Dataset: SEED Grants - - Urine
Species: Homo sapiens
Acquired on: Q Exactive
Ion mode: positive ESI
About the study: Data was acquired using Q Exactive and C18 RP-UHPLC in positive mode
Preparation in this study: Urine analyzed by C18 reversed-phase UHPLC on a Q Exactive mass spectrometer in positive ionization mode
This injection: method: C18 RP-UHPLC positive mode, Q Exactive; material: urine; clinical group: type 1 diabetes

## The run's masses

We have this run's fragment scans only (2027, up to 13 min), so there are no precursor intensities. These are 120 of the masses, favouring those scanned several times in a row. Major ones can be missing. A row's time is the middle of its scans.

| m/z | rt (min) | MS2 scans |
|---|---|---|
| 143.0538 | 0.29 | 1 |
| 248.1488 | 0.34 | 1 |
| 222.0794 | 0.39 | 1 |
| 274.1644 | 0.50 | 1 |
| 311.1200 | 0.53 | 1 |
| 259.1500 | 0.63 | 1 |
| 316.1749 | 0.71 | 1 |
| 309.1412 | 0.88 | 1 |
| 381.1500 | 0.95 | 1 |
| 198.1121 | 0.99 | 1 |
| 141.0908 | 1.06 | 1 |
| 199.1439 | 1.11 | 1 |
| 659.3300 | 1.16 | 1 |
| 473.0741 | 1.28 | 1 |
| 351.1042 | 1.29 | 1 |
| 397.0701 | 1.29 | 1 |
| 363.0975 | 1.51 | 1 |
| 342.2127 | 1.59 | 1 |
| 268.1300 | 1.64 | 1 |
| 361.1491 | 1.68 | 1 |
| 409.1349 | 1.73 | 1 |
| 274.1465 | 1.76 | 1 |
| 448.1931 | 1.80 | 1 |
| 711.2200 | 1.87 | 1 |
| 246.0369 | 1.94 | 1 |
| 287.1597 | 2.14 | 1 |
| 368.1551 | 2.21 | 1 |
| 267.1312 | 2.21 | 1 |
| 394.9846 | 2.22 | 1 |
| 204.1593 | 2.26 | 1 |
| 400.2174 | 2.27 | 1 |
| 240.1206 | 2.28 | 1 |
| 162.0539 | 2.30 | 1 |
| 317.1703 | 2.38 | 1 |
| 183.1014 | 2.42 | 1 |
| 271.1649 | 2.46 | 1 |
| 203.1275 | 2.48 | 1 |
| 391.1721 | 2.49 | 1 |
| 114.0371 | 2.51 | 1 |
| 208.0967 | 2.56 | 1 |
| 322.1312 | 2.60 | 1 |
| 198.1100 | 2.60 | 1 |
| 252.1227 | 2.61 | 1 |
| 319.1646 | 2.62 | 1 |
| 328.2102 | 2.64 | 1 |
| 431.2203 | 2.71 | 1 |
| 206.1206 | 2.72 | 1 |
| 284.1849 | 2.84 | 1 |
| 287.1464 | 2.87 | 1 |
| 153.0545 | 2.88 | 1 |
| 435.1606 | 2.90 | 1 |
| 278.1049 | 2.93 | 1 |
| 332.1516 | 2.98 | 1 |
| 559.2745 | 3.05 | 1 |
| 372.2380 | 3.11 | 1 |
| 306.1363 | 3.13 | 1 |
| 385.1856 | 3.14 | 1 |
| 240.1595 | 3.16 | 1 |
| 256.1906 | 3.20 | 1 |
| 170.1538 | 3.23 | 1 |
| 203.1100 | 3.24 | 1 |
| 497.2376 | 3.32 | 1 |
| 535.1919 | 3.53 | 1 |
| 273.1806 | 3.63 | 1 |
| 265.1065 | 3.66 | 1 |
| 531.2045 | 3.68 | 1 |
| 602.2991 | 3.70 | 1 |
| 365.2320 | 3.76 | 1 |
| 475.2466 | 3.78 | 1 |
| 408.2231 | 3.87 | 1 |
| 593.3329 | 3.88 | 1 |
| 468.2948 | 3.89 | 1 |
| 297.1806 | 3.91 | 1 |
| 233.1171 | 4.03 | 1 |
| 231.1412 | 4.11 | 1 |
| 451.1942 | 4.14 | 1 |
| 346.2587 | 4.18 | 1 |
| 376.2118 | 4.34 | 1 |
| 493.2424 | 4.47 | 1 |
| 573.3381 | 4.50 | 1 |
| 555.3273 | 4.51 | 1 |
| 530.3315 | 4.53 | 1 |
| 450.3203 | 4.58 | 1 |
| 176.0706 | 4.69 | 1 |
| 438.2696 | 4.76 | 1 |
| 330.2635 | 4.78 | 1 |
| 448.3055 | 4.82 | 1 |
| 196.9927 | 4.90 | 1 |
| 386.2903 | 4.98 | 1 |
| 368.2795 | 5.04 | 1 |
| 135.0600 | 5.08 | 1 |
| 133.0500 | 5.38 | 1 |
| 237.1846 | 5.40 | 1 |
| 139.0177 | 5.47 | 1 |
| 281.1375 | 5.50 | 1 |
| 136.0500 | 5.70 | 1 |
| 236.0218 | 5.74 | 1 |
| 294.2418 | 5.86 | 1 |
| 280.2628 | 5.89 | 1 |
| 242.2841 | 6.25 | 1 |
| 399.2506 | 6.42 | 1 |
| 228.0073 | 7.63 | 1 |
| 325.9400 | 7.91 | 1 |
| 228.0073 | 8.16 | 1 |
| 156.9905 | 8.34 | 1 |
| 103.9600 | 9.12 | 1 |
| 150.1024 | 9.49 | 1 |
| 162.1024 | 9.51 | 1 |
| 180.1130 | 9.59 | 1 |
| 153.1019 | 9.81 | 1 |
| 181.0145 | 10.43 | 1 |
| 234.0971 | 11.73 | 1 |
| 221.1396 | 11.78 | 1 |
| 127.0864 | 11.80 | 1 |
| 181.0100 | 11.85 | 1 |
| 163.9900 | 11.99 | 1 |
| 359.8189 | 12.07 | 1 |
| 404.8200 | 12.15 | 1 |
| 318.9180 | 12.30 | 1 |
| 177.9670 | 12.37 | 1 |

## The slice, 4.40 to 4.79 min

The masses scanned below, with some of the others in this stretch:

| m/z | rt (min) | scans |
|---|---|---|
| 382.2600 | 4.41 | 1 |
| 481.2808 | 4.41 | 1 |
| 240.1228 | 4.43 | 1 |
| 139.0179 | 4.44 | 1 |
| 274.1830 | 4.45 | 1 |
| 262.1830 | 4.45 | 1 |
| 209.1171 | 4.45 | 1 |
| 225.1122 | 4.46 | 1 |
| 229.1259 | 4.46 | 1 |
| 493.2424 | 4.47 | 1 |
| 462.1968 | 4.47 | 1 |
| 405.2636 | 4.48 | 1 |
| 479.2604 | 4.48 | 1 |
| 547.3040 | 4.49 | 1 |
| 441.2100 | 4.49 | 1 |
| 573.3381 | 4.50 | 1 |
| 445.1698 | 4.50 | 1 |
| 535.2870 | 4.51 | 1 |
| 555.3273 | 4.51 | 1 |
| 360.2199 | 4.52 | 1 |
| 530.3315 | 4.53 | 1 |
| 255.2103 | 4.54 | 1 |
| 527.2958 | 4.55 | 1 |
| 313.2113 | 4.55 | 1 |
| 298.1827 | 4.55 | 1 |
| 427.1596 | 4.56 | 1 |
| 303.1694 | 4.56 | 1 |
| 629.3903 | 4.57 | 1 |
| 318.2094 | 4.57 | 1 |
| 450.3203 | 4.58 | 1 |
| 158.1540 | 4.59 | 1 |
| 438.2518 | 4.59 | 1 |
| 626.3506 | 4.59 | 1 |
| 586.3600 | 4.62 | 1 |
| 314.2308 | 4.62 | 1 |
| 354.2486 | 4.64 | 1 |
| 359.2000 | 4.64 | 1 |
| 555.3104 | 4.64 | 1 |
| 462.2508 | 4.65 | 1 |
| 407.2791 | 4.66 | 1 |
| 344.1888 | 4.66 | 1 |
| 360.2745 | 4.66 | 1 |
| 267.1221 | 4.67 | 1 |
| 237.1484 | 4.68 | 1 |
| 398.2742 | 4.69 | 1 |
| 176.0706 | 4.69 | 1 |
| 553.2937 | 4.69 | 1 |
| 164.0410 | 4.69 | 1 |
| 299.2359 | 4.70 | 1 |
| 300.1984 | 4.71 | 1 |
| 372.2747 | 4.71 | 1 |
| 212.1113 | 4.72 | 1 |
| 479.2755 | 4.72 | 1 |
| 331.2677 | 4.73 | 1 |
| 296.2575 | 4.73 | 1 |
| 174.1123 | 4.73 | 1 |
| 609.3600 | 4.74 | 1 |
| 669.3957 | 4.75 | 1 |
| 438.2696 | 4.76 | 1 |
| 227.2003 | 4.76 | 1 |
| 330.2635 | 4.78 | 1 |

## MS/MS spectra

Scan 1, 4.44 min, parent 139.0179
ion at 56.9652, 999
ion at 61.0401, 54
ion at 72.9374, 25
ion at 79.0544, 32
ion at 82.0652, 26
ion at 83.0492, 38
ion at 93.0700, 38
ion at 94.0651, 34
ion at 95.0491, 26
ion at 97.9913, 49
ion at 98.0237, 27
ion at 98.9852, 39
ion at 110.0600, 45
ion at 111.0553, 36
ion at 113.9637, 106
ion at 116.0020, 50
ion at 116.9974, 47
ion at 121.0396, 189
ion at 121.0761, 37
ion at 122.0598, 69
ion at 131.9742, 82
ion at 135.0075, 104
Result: Likely calcium adduct ion: CaC4H7N2O+. A better scan would help confirm this.

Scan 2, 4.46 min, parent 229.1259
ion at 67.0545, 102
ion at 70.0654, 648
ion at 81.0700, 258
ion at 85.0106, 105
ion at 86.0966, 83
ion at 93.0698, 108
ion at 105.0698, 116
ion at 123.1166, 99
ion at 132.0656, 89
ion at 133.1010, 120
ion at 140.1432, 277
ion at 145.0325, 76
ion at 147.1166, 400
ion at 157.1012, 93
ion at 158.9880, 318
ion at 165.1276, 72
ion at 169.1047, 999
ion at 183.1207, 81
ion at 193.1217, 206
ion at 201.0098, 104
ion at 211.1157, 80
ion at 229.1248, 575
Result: Mass differences fit C2H4O2 to 169.1047. Fragments with one fitting formula: 165.1276 C11H17O+, 132.0656 C5H10NO3+, 123.1166 C9H15+, 93.0698 C7H9+, 81.0700 C6H9+, 70.0654 C4H8N+, 67.0545 C5H7+. No confident formula. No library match.

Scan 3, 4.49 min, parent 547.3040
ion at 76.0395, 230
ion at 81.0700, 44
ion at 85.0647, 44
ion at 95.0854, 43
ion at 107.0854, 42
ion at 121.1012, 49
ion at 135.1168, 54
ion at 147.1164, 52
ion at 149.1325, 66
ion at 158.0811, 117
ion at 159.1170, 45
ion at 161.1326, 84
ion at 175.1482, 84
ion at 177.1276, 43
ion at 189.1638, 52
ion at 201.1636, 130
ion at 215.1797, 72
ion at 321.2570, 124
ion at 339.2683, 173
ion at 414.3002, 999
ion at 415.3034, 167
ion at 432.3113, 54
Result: Composition C26H47N2O8S+; not identified further.

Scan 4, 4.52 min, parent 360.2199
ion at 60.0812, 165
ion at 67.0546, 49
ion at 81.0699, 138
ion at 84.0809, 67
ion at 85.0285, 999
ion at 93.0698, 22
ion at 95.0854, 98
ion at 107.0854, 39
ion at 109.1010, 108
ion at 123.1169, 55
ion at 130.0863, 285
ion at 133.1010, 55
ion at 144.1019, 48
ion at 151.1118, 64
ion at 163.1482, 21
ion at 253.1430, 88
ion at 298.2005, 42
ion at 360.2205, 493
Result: Best ion formula, uncertain: C18H34NO4S+.
Fragment ions:
360.2205: C18H34NO4S+ precursor
298.2005: C16H28NO4+
253.1430: C14H21O4+
151.1118: C10H15O+
144.1019: C7H14NO2+
133.1010: C10H13+
130.0863: C6H12NO2+
123.1169: C9H15+
109.1010: C8H13+
95.0854: C7H11+
85.0285: C4H5O2+
84.0809: C5H10N+
81.0699: C6H9+
67.0546: C5H7+
60.0812: C3H10N+

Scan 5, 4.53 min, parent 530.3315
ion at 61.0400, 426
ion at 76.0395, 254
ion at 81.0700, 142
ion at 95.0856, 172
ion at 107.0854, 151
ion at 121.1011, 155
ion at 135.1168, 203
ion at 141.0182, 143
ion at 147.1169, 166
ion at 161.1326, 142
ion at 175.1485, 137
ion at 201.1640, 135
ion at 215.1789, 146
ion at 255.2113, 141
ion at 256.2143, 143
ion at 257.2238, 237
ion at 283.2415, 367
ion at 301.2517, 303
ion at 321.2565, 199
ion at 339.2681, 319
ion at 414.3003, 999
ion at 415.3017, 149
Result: Best ion formula, uncertain: C27H48NO9+.
Fragment ions:
414.3003: C26H40NO3+
339.2681: C24H35O+
321.2565: C24H33+
301.2517: C21H33O+
283.2415: C21H31+
255.2113: C19H27+
215.1789: C16H23+
201.1640: C15H21+
175.1485: C13H19+
161.1326: C12H17+
147.1169: C11H15+
141.0182: C6H5O4+
135.1168: C10H15+
121.1011: C9H13+
107.0854: C8H11+
95.0856: C7H11+
81.0700: C6H9+

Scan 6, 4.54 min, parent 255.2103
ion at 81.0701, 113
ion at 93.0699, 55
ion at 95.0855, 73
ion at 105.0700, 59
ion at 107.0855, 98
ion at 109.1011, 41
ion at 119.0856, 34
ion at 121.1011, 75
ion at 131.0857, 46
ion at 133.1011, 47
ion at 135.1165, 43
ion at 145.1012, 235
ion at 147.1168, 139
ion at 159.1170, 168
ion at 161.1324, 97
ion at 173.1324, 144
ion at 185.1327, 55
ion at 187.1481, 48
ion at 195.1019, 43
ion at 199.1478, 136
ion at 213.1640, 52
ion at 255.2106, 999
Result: Composition C19H27+; not identified further. Class: Steroids and steroid derivatives.
Possible structures for C19H30O2 [M+H-2H2O]+ (probability):
10% CC12C=CCC1C1C(O)CC3CC(O)CCC3(C)C1CC2
90% something else
Fragment ions:
255.2106: C19H27+ precursor
213.1640: C16H21+
199.1478: C15H19+
187.1481: C14H19+
185.1327: C14H17+
173.1324: C13H17+
161.1324: C12H17+
159.1170: C12H15+
147.1168: C11H15+
145.1012: C11H13+
135.1165: C10H15+
133.1011: C10H13+
131.0857: C10H11+
121.1011: C9H13+
119.0856: C9H11+
109.1011: C8H13+
107.0855: C8H11+
105.0700: C8H9+
95.0855: C7H11+
93.0699: C7H9+
81.0701: C6H9+

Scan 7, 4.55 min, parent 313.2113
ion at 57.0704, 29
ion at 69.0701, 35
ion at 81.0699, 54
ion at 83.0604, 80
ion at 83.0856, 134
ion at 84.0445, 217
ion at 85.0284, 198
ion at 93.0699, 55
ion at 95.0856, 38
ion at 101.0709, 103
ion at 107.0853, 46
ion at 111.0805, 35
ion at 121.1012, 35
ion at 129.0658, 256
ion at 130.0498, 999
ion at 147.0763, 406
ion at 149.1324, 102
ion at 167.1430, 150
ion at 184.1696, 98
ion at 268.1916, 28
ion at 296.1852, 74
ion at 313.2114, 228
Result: Composition C16H29N2O4+; not identified further.
Fragment ions:
313.2114: C16H29N2O4+ precursor
296.1852: C16H26NO4+
184.1696: C11H22NO+
167.1430: C11H19O+
149.1324: C11H17+
147.0763: C5H11N2O3+
130.0498: C5H8NO3+
129.0658: C5H9N2O2+
107.0853: C8H11+
101.0709: C4H9N2O+
93.0699: C7H9+
85.0284: C4H5O2+
84.0445: C4H6NO+
83.0856: C6H11+
83.0604: C4H7N2+
81.0699: C6H9+

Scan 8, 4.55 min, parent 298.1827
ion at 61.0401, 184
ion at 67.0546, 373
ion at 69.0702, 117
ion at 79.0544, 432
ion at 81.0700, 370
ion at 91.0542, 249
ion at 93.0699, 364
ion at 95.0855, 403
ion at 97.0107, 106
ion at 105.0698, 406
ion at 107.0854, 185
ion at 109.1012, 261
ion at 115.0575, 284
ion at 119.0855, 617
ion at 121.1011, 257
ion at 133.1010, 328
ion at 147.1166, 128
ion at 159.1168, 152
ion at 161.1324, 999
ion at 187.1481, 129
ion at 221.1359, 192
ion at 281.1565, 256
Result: Formula only (level 4): ion C16H28NO2S+; adduct uncertain.
Fragment ions:
281.1565: C16H25O2S+
187.1481: C14H19+
161.1324: C12H17+
159.1168: C12H15+
147.1166: C11H15+
133.1010: C10H13+
121.1011: C9H13+
119.0855: C9H11+
115.0575: C6H11S+
109.1012: C8H13+
107.0854: C8H11+
105.0698: C8H9+
97.0107: C5H5S+
95.0855: C7H11+
93.0699: C7H9+
91.0542: C7H7+
81.0700: C6H9+
79.0544: C6H7+
69.0702: C5H9+
67.0546: C5H7+

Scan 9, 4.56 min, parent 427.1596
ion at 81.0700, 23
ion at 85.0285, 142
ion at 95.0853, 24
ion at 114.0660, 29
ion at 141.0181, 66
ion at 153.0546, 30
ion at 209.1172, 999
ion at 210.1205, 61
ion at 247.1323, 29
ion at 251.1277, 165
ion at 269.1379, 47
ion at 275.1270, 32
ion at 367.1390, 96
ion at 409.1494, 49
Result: Composition C20H27O10+; not identified further.
Fragment ions:
409.1494: C20H25O9+
367.1390: C18H23O8+
269.1379: C14H21O5+
251.1277: C14H19O4+
209.1172: C12H17O3+
141.0181: C6H5O4+
85.0285: C4H5O2+

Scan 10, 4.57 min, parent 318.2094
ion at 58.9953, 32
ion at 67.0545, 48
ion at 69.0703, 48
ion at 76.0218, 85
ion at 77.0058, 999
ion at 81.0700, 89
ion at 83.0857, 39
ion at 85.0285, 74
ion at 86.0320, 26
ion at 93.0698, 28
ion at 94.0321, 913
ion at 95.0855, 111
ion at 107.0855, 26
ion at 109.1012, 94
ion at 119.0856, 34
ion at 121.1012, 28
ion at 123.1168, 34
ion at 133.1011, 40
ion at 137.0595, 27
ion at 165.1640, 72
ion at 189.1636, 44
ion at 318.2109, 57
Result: Composition C16H32NO3S+; not identified further.
Fragment ions:
318.2109: C16H32NO3S+ precursor
189.1636: C14H21+
165.1640: C12H21+
133.1011: C10H13+
109.1012: C8H13+
95.0855: C7H11+
94.0321: C2H8NOS+
85.0285: C4H5O2+
81.0700: C6H9+
77.0058: C2H5OS+
76.0218: C2H6NS+
69.0703: C5H9+
67.0545: C5H7+

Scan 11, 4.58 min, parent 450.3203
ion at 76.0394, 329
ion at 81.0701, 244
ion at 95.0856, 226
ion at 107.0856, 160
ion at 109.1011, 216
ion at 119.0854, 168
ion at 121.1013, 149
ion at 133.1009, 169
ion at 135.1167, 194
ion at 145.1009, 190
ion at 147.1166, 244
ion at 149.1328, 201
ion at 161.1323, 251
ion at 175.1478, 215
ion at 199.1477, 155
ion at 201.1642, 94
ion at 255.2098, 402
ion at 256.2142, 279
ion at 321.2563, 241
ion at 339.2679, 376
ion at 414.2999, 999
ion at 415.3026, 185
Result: [M+H]+ of C26H43NO5: glycodeoxycholic acid, CC(CCC(=O)NCC(=O)O)C1CCC2C3CCC4CC(O)CCC4(C)C3CC(O)C12C, or an isomer much like it.
Possible structures for C26H43NO5 [M+H]+ (probability):
46% glycodeoxycholic acid, CC(CCC(=O)NCC(=O)O)C1CCC2C3CCC4CC(O)CCC4(C)C3CC(O)C12C
12% Glycoursodeoxycholic acid, CC(CCC(=O)NCC(=O)O)C1CCC2C3C(O)CC4CC(O)CCC4(C)C3CCC12C
3% Glycohyodeoxycholic acid, CC(CCC(=O)NCC(=O)O)C1CCC2C3CC(O)C4CC(O)CCC4(C)C3CCC12C
39% something else
Fragment ions:
414.2999: C26H40NO3+
339.2679: C24H35O+
321.2563: C24H33+
255.2098: C19H27+
201.1642: C15H21+
199.1477: C15H19+
175.1478: C13H19+
161.1323: C12H17+
149.1328: C11H17+
147.1166: C11H15+
145.1009: C11H13+
135.1167: C10H15+
133.1009: C10H13+
121.1013: C9H13+
119.0854: C9H11+
109.1011: C8H13+
107.0856: C8H11+
95.0856: C7H11+
81.0701: C6H9+
76.0394: C2H6NO2+

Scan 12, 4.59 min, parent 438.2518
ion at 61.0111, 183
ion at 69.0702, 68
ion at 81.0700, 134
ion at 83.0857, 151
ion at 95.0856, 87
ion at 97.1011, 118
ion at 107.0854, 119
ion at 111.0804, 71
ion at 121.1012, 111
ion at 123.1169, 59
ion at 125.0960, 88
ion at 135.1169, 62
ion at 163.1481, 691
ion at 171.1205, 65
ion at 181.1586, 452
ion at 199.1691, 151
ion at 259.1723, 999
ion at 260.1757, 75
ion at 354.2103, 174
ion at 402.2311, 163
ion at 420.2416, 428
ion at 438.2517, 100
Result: Best formula C20H39NO7S as [M+H]+; not identified further.
Fragment ions:
438.2517: C20H40NO7S+ precursor
420.2416: C20H38NO6S+
402.2311: C20H36NO5S+
354.2103: C19H32NO3S+
259.1723: C14H27O2S+
199.1691: C12H23O2+
181.1586: C12H21O+
171.1205: C10H19S+
163.1481: C12H19+
135.1169: C10H15+
125.0960: C8H13O+
123.1169: C9H15+
121.1012: C9H13+
111.0804: C7H11O+
107.0854: C8H11+
97.1011: C7H13+
95.0856: C7H11+
83.0857: C6H11+
81.0700: C6H9+
69.0702: C5H9+
61.0111: C2H5S+

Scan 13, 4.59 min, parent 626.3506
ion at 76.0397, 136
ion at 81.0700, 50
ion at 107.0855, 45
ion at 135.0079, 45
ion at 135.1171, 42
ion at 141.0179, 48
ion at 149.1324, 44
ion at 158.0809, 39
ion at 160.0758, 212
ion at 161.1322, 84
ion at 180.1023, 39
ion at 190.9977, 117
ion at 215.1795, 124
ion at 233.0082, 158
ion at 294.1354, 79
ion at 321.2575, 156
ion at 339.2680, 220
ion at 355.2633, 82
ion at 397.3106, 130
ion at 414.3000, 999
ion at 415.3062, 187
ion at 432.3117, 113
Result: Ion C32H52NO11+, likely [M+H]+ of C32H51NO11; structure open. Class: Steroids and steroid derivatives.
Possible structures for C32H51NO11 [M+H]+ (probability):
17% Glycochenodeoxycholic acid 3-glucuronide, CC(CCC(=O)NCC(=O)O)C1CCC2C3C(O)CC4CC(OC5OC(C(=O)O)C(O)C(O)C5O)CCC4(C)C3CCC12C
12% CC(CCC(=O)NCC(=O)O)C1CCC2C3CCC4CC(OC5OC(C(=O)O)C(O)C(O)C5O)CCC4(C)C3CC(O)C12C (in silico)
71% something else
Fragment ions:
432.3117: C26H42NO4+
414.3000: C26H40NO3+
397.3106: C27H41O2+
355.2633: C24H35O2+
339.2680: C24H35O+
321.2575: C24H33+
215.1795: C16H23+
161.1322: C12H17+
160.0758: C10H10NO+
149.1324: C11H17+
141.0179: C6H5O4+
135.1171: C10H15+
107.0855: C8H11+
81.0700: C6H9+
76.0397: C2H6NO2+

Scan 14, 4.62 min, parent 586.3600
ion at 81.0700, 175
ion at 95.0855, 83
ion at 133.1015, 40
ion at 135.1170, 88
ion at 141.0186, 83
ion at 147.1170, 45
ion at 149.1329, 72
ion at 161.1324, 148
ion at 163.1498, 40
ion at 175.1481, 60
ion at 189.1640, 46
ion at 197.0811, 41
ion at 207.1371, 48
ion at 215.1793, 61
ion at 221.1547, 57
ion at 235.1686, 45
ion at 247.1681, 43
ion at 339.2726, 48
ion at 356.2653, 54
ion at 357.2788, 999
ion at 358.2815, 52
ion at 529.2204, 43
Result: Ion C30H52NO10+, likely [M+NH4]+ of C30H48O10; structure open.
Possible structures for C30H48O10 [M+NH4]+ (probability):
14% CC(CCC(=O)O)C1CCC2C3C(O)CC4CC(OC5OC(C(=O)O)C(O)C(O)C5O)CCC4(C)C3CCC12C
11% chenodeoxycholoyl-24-O-(beta-glucuronate), CC(CCC(=O)OC1OC(C(=O)O)C(O)C(O)C1O)C1CCC2C3C(O)CC4CC(O)CCC4(C)C3CCC12C
6% hyodeoxycholate 6-O-(beta-glucuronate), CC(CCC(=O)O)C1CCC2C3CC(OC4OC(C(=O)O)C(O)C(O)C4O)C4CC(O)CCC4(C)C3CCC12C
5% deoxycholic acid 3-glucuronide, CC(CCC(=O)O)C1CCC2C3CCC4CC(OC5OC(C(=O)O)C(O)C(O)C5O)CCC4(C)C3CC(O)C12C
64% something else
Fragment ions:
357.2788: C24H37O2+
247.1681: C16H23O2+
235.1686: C15H23O2+
215.1793: C16H23+
207.1371: C13H19O2+
197.0811: C10H13O4+
189.1640: C14H21+
175.1481: C13H19+
161.1324: C12H17+
149.1329: C11H17+
147.1170: C11H15+
141.0186: C6H5O4+
135.1170: C10H15+
133.1015: C10H13+
95.0855: C7H11+
81.0700: C6H9+

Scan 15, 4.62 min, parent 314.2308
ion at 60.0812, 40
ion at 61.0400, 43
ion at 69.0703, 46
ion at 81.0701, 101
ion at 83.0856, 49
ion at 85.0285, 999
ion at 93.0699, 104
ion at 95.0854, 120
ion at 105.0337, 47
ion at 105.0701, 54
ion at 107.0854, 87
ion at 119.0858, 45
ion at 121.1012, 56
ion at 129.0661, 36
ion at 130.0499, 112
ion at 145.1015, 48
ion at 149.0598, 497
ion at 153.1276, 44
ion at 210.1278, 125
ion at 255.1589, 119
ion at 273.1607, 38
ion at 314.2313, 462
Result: Fragments are those of a acylcarnitine. Mass fits CAR 10:1, C17H31NO4, as [M+H]+.
Fragment ions:
314.2313: C17H32NO4+ precursor
255.1589: C14H23O4+
153.1276: C10H17O+
149.0598: C9H9O2+
145.1015: C11H13+
130.0499: C5H8NO3+
121.1012: C9H13+
119.0858: C9H11+
107.0854: C8H11+
105.0701: C8H9+
105.0337: C7H5O+
95.0854: C7H11+
93.0699: C7H9+
85.0285: C4H5O2+
83.0856: C6H11+
81.0701: C6H9+
69.0703: C5H9+
60.0812: C3H10N+

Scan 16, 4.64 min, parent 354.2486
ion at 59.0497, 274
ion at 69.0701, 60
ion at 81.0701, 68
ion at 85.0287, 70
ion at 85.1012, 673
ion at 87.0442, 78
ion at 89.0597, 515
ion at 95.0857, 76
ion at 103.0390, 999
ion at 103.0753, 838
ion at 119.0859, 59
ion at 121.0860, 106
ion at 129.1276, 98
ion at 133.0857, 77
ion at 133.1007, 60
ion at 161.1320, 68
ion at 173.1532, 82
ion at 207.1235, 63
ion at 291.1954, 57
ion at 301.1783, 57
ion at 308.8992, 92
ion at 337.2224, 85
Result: Ion C16H36NO7+, likely [M+NH4]+ of C16H32O7; structure open.
Possible structures for C16H32O7 [M+NH4]+ (probability):
43% 2-[2-[2-[2-(2-hexoxyethoxy)ethoxy]ethoxy]ethoxy]acetic acid, CCCCCCOCCOCCOCCOCCOCC(=O)O
57% something else
Fragment ions:
337.2224: C16H33O7+
207.1235: C9H19O5+
173.1532: C10H21O2+
161.1320: C12H17+
133.1007: C10H13+
133.0857: C6H13O3+
129.1276: C8H17O+
121.0860: C5H13O3+
119.0859: C9H11+
103.0753: C5H11O2+
103.0390: C4H7O3+
95.0857: C7H11+
89.0597: C4H9O2+
87.0442: C4H7O2+
85.1012: C6H13+
85.0287: C4H5O2+
81.0701: C6H9+
69.0701: C5H9+
59.0497: C3H7O+

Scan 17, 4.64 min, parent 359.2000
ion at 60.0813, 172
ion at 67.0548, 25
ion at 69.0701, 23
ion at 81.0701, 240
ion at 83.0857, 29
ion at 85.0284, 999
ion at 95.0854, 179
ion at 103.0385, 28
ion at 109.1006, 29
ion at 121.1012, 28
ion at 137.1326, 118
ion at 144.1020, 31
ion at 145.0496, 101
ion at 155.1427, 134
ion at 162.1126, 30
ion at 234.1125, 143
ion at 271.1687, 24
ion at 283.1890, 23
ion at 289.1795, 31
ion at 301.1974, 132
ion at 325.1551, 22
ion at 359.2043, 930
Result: Fragments with one fitting formula: 137.1326 C10H17+, 95.0854 C7H11+, 85.0284 C4H5O2+, 81.0701 C6H9+, 60.0813 C3H10N+. No confident formula. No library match.

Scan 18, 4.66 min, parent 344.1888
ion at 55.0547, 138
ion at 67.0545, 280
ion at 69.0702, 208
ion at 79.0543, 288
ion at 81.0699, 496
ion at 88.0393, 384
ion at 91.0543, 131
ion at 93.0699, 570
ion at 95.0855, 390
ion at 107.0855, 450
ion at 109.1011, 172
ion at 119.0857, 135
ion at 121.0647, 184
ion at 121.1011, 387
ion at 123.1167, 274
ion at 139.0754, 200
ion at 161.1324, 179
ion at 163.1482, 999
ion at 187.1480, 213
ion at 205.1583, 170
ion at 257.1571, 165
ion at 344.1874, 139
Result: Best ion formula, uncertain: C17H30NO4S+.
Fragment ions:
344.1874: C17H30NO4S+ precursor
257.1571: C14H25O2S+
205.1583: C14H21O+
187.1480: C14H19+
163.1482: C12H19+
161.1324: C12H17+
139.0754: C8H11O2+
123.1167: C9H15+
121.1011: C9H13+
121.0647: C8H9O+
119.0857: C9H11+
109.1011: C8H13+
107.0855: C8H11+
95.0855: C7H11+
93.0699: C7H9+
91.0543: C7H7+
88.0393: C3H6NO2+
81.0699: C6H9+
79.0543: C6H7+
69.0702: C5H9+
67.0545: C5H7+
55.0547: C4H7+

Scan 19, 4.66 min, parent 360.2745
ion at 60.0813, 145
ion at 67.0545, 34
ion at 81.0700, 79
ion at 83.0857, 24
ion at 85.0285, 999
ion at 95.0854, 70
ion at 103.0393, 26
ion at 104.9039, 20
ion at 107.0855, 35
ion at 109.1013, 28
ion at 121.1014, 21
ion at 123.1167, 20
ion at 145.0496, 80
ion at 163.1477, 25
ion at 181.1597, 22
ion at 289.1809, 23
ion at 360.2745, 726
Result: Level 3: CAR 12:0;O | C19H37NO5 | [M+H]+.
Fragment ions:
360.2745: C19H38NO5+ precursor
145.0496: C6H9O4+
95.0854: C7H11+
85.0285: C4H5O2+
81.0700: C6H9+
60.0813: C3H10N+

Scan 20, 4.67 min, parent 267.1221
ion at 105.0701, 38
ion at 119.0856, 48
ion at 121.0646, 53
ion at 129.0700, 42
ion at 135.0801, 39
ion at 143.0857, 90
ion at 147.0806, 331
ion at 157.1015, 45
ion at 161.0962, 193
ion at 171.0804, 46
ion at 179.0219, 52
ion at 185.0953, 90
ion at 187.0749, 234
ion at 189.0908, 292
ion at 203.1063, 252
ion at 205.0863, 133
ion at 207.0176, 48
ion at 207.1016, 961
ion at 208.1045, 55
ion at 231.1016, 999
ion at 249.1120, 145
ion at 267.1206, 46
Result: Composition C14H19O5+; not identified further.
Fragment ions:
267.1206: C14H19O5+ precursor
249.1120: C14H17O4+
231.1016: C14H15O3+
207.1016: C12H15O3+
205.0863: C12H13O3+
203.1063: C13H15O2+
189.0908: C12H13O2+
187.0749: C12H11O2+
185.0953: C13H13O+
171.0804: C12H11O+
161.0962: C11H13O+
157.1015: C12H13+
147.0806: C10H11O+
143.0857: C11H11+
129.0700: C10H9+
121.0646: C8H9O+
119.0856: C9H11+

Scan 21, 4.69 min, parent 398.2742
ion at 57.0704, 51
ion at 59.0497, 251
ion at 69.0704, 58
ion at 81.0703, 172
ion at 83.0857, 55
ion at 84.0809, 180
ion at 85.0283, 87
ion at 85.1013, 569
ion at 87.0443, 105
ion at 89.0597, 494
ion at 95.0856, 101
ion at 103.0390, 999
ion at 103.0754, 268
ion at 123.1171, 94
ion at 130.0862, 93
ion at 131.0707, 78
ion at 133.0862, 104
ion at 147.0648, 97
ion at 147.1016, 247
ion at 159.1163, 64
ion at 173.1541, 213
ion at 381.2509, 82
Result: Ion C18H40NO8+, likely [M+NH4]+ of C18H36O8; structure open.
Possible structures for C18H36O8 [M+NH4]+ (probability):
42% CCCCCCOCCOCCOCCOCCOCCOCC(=O)O
58% something else
Fragment ions:
173.1541: C10H21O2+
159.1163: C12H15+
147.1016: C7H15O3+
147.0648: C6H11O4+
133.0862: C6H13O3+
131.0707: C6H11O3+
123.1171: C9H15+
103.0754: C5H11O2+
103.0390: C4H7O3+
95.0856: C7H11+
89.0597: C4H9O2+
87.0443: C4H7O2+
85.1013: C6H13+
85.0283: C4H5O2+
83.0857: C6H11+
81.0703: C6H9+
69.0704: C5H9+
59.0497: C3H7O+
57.0704: C4H9+

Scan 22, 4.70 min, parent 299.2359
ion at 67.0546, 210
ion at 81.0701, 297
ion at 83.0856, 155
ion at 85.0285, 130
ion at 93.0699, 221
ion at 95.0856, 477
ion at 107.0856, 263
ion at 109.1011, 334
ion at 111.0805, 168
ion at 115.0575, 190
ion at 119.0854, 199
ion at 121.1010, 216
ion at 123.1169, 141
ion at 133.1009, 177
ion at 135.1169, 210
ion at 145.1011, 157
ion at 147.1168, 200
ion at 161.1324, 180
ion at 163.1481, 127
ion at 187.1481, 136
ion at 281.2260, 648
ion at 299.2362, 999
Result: Composition C21H31O+; not identified further.
Fragment ions:
299.2362: C21H31O+ precursor
281.2260: C21H29+
187.1481: C14H19+
163.1481: C12H19+
161.1324: C12H17+
147.1168: C11H15+
145.1011: C11H13+
135.1169: C10H15+
133.1009: C10H13+
123.1169: C9H15+
121.1010: C9H13+
119.0854: C9H11+
111.0805: C7H11O+
109.1011: C8H13+
107.0856: C8H11+
95.0856: C7H11+
93.0699: C7H9+
83.0856: C6H11+
81.0701: C6H9+
67.0546: C5H7+

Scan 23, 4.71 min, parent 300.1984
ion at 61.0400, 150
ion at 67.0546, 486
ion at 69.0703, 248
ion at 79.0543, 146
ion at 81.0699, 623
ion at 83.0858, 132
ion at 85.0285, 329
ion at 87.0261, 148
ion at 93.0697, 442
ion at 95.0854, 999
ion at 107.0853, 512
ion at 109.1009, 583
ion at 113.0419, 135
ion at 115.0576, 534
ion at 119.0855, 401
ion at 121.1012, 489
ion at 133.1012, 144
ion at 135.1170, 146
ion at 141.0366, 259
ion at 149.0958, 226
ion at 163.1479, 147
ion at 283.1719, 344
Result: Best ion formula, uncertain: C16H30NO2S+.
Fragment ions:
283.1719: C16H27O2S+
163.1479: C12H19+
149.0958: C10H13O+
141.0366: C7H9OS+
135.1170: C10H15+
133.1012: C10H13+
121.1012: C9H13+
119.0855: C9H11+
115.0576: C6H11S+
113.0419: C6H9S+
109.1009: C8H13+
107.0853: C8H11+
95.0854: C7H11+
93.0697: C7H9+
87.0261: C4H7S+
85.0285: C4H5O2+
83.0858: C6H11+
81.0699: C6H9+
79.0543: C6H7+
69.0703: C5H9+
67.0546: C5H7+

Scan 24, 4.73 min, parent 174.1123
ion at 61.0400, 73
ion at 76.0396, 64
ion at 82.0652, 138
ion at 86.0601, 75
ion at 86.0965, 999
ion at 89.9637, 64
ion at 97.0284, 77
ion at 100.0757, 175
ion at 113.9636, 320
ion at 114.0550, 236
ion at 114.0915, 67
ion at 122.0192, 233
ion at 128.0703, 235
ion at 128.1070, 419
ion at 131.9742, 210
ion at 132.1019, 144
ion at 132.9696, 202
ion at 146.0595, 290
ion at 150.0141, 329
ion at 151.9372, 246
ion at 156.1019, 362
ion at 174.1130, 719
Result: Ion C8H16NO3+, likely [M+H]+ of C8H15NO3; structure open.
Fragment ions:
174.1130: C8H16NO3+ precursor
156.1019: C8H14NO2+
132.1019: C6H14NO2+
128.1070: C7H14NO+
128.0703: C6H10NO2+
114.0915: C6H12NO+
114.0550: C5H8NO2+
100.0757: C5H10NO+
97.0284: C5H5O2+
86.0965: C5H12N+
86.0601: C4H8NO+
82.0652: C5H8N+
76.0396: C2H6NO2+

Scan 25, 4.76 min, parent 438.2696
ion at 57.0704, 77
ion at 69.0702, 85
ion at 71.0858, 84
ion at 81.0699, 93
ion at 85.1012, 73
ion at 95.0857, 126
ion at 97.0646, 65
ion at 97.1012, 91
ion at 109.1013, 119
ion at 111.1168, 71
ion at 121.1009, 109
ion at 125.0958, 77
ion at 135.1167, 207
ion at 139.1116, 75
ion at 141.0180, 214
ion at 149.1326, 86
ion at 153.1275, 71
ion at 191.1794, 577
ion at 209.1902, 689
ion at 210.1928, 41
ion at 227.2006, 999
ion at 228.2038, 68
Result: Ion C20H40NO9+, likely [M+NH4]+ of C20H36O9; structure open.
Fragment ions:
227.2006: C14H27O2+
209.1902: C14H25O+
191.1794: C14H23+
153.1275: C10H17O+
149.1326: C11H17+
141.0180: C6H5O4+
139.1116: C9H15O+
135.1167: C10H15+
125.0958: C8H13O+
121.1009: C9H13+
111.1168: C8H15+
109.1013: C8H13+
97.1012: C7H13+
97.0646: C6H9O+
95.0857: C7H11+
85.1012: C6H13+
81.0699: C6H9+
71.0858: C5H11+
69.0702: C5H9+
57.0704: C4H9+

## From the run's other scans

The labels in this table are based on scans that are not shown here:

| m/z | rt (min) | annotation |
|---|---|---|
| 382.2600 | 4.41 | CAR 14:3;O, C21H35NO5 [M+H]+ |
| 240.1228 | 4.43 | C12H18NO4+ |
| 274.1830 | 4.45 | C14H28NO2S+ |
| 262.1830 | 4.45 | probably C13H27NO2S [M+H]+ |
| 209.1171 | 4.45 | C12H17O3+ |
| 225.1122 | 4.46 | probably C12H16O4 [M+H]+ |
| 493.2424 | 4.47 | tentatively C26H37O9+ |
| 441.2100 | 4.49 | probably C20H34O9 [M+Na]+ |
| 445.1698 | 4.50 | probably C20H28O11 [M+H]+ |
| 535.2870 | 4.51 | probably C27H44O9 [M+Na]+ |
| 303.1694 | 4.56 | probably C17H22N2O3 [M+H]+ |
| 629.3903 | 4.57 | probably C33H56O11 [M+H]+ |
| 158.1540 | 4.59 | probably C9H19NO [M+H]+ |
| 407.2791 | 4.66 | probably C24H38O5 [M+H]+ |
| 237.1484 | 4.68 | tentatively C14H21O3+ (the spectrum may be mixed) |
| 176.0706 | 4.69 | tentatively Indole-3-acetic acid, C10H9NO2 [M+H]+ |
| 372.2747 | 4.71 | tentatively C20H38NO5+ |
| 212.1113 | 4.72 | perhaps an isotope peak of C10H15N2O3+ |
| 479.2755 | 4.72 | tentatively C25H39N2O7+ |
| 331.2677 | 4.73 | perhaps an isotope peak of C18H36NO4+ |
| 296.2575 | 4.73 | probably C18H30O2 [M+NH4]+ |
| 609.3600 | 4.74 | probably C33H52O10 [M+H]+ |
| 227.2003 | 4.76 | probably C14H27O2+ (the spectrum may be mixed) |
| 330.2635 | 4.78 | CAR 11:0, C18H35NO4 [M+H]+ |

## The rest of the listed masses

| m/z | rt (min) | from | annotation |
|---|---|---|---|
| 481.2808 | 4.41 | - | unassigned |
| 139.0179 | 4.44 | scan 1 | probably a calcium adduct ion |
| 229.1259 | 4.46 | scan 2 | unassigned |
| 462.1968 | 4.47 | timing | probably [M+NH4]+ of the molecule that gives 445.1698 (C20H28O11) |
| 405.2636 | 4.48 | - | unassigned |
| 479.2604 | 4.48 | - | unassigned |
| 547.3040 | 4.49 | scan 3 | probably C26H47N2O8S+ |
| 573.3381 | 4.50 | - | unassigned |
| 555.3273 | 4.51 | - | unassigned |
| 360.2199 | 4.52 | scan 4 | tentatively C18H34NO4S+ |
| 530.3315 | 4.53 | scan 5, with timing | probably [M+NH4]+ of the molecule that gives 535.2870 (C27H44O9) |
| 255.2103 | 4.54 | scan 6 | C19H27+ |
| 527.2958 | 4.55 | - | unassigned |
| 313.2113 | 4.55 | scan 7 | C16H29N2O4+ |
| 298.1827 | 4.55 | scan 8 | C16H28NO2S+ |
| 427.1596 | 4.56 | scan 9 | C20H27O10+ |
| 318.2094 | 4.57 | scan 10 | C16H32NO3S+ |
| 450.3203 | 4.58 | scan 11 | glycodeoxycholic acid or an isomer, C26H43NO5 [M+H]+ |
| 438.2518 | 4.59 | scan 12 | probably C20H39NO7S [M+H]+ |
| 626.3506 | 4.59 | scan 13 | probably C32H51NO11 [M+H]+ |
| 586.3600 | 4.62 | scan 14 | probably C30H48O10 [M+NH4]+ |
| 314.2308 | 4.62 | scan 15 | CAR 10:1, C17H31NO4 [M+H]+ |
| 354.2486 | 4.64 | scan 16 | probably C16H32O7 [M+NH4]+ |
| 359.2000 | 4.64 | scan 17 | unassigned |
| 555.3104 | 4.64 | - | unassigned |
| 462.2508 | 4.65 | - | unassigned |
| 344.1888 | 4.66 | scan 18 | tentatively C17H30NO4S+ |
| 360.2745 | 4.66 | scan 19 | CAR 12:0;O, C19H37NO5 [M+H]+ |
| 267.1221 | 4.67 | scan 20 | C14H19O5+ |
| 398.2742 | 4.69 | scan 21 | probably C18H36O8 [M+NH4]+ |
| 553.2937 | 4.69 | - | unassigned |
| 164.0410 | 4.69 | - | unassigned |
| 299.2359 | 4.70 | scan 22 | C21H31O+ |
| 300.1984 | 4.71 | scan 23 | tentatively C16H30NO2S+ |
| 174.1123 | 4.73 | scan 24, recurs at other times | probably C8H15NO3 [M+H]+ (perhaps background, or a peak's tail) |
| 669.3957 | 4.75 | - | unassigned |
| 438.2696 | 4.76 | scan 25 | probably C20H36O9 [M+NH4]+ |

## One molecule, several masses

- At 4.50 min, 2 masses probably come from one molecule, C20H28O11: 445.1698 [M+H]+ and 462.1968 [M+NH4]+.
- At 4.51 min, 2 masses probably come from one molecule, C27H44O9: 535.2870 [M+Na]+ and 530.3315 [M+NH4]+.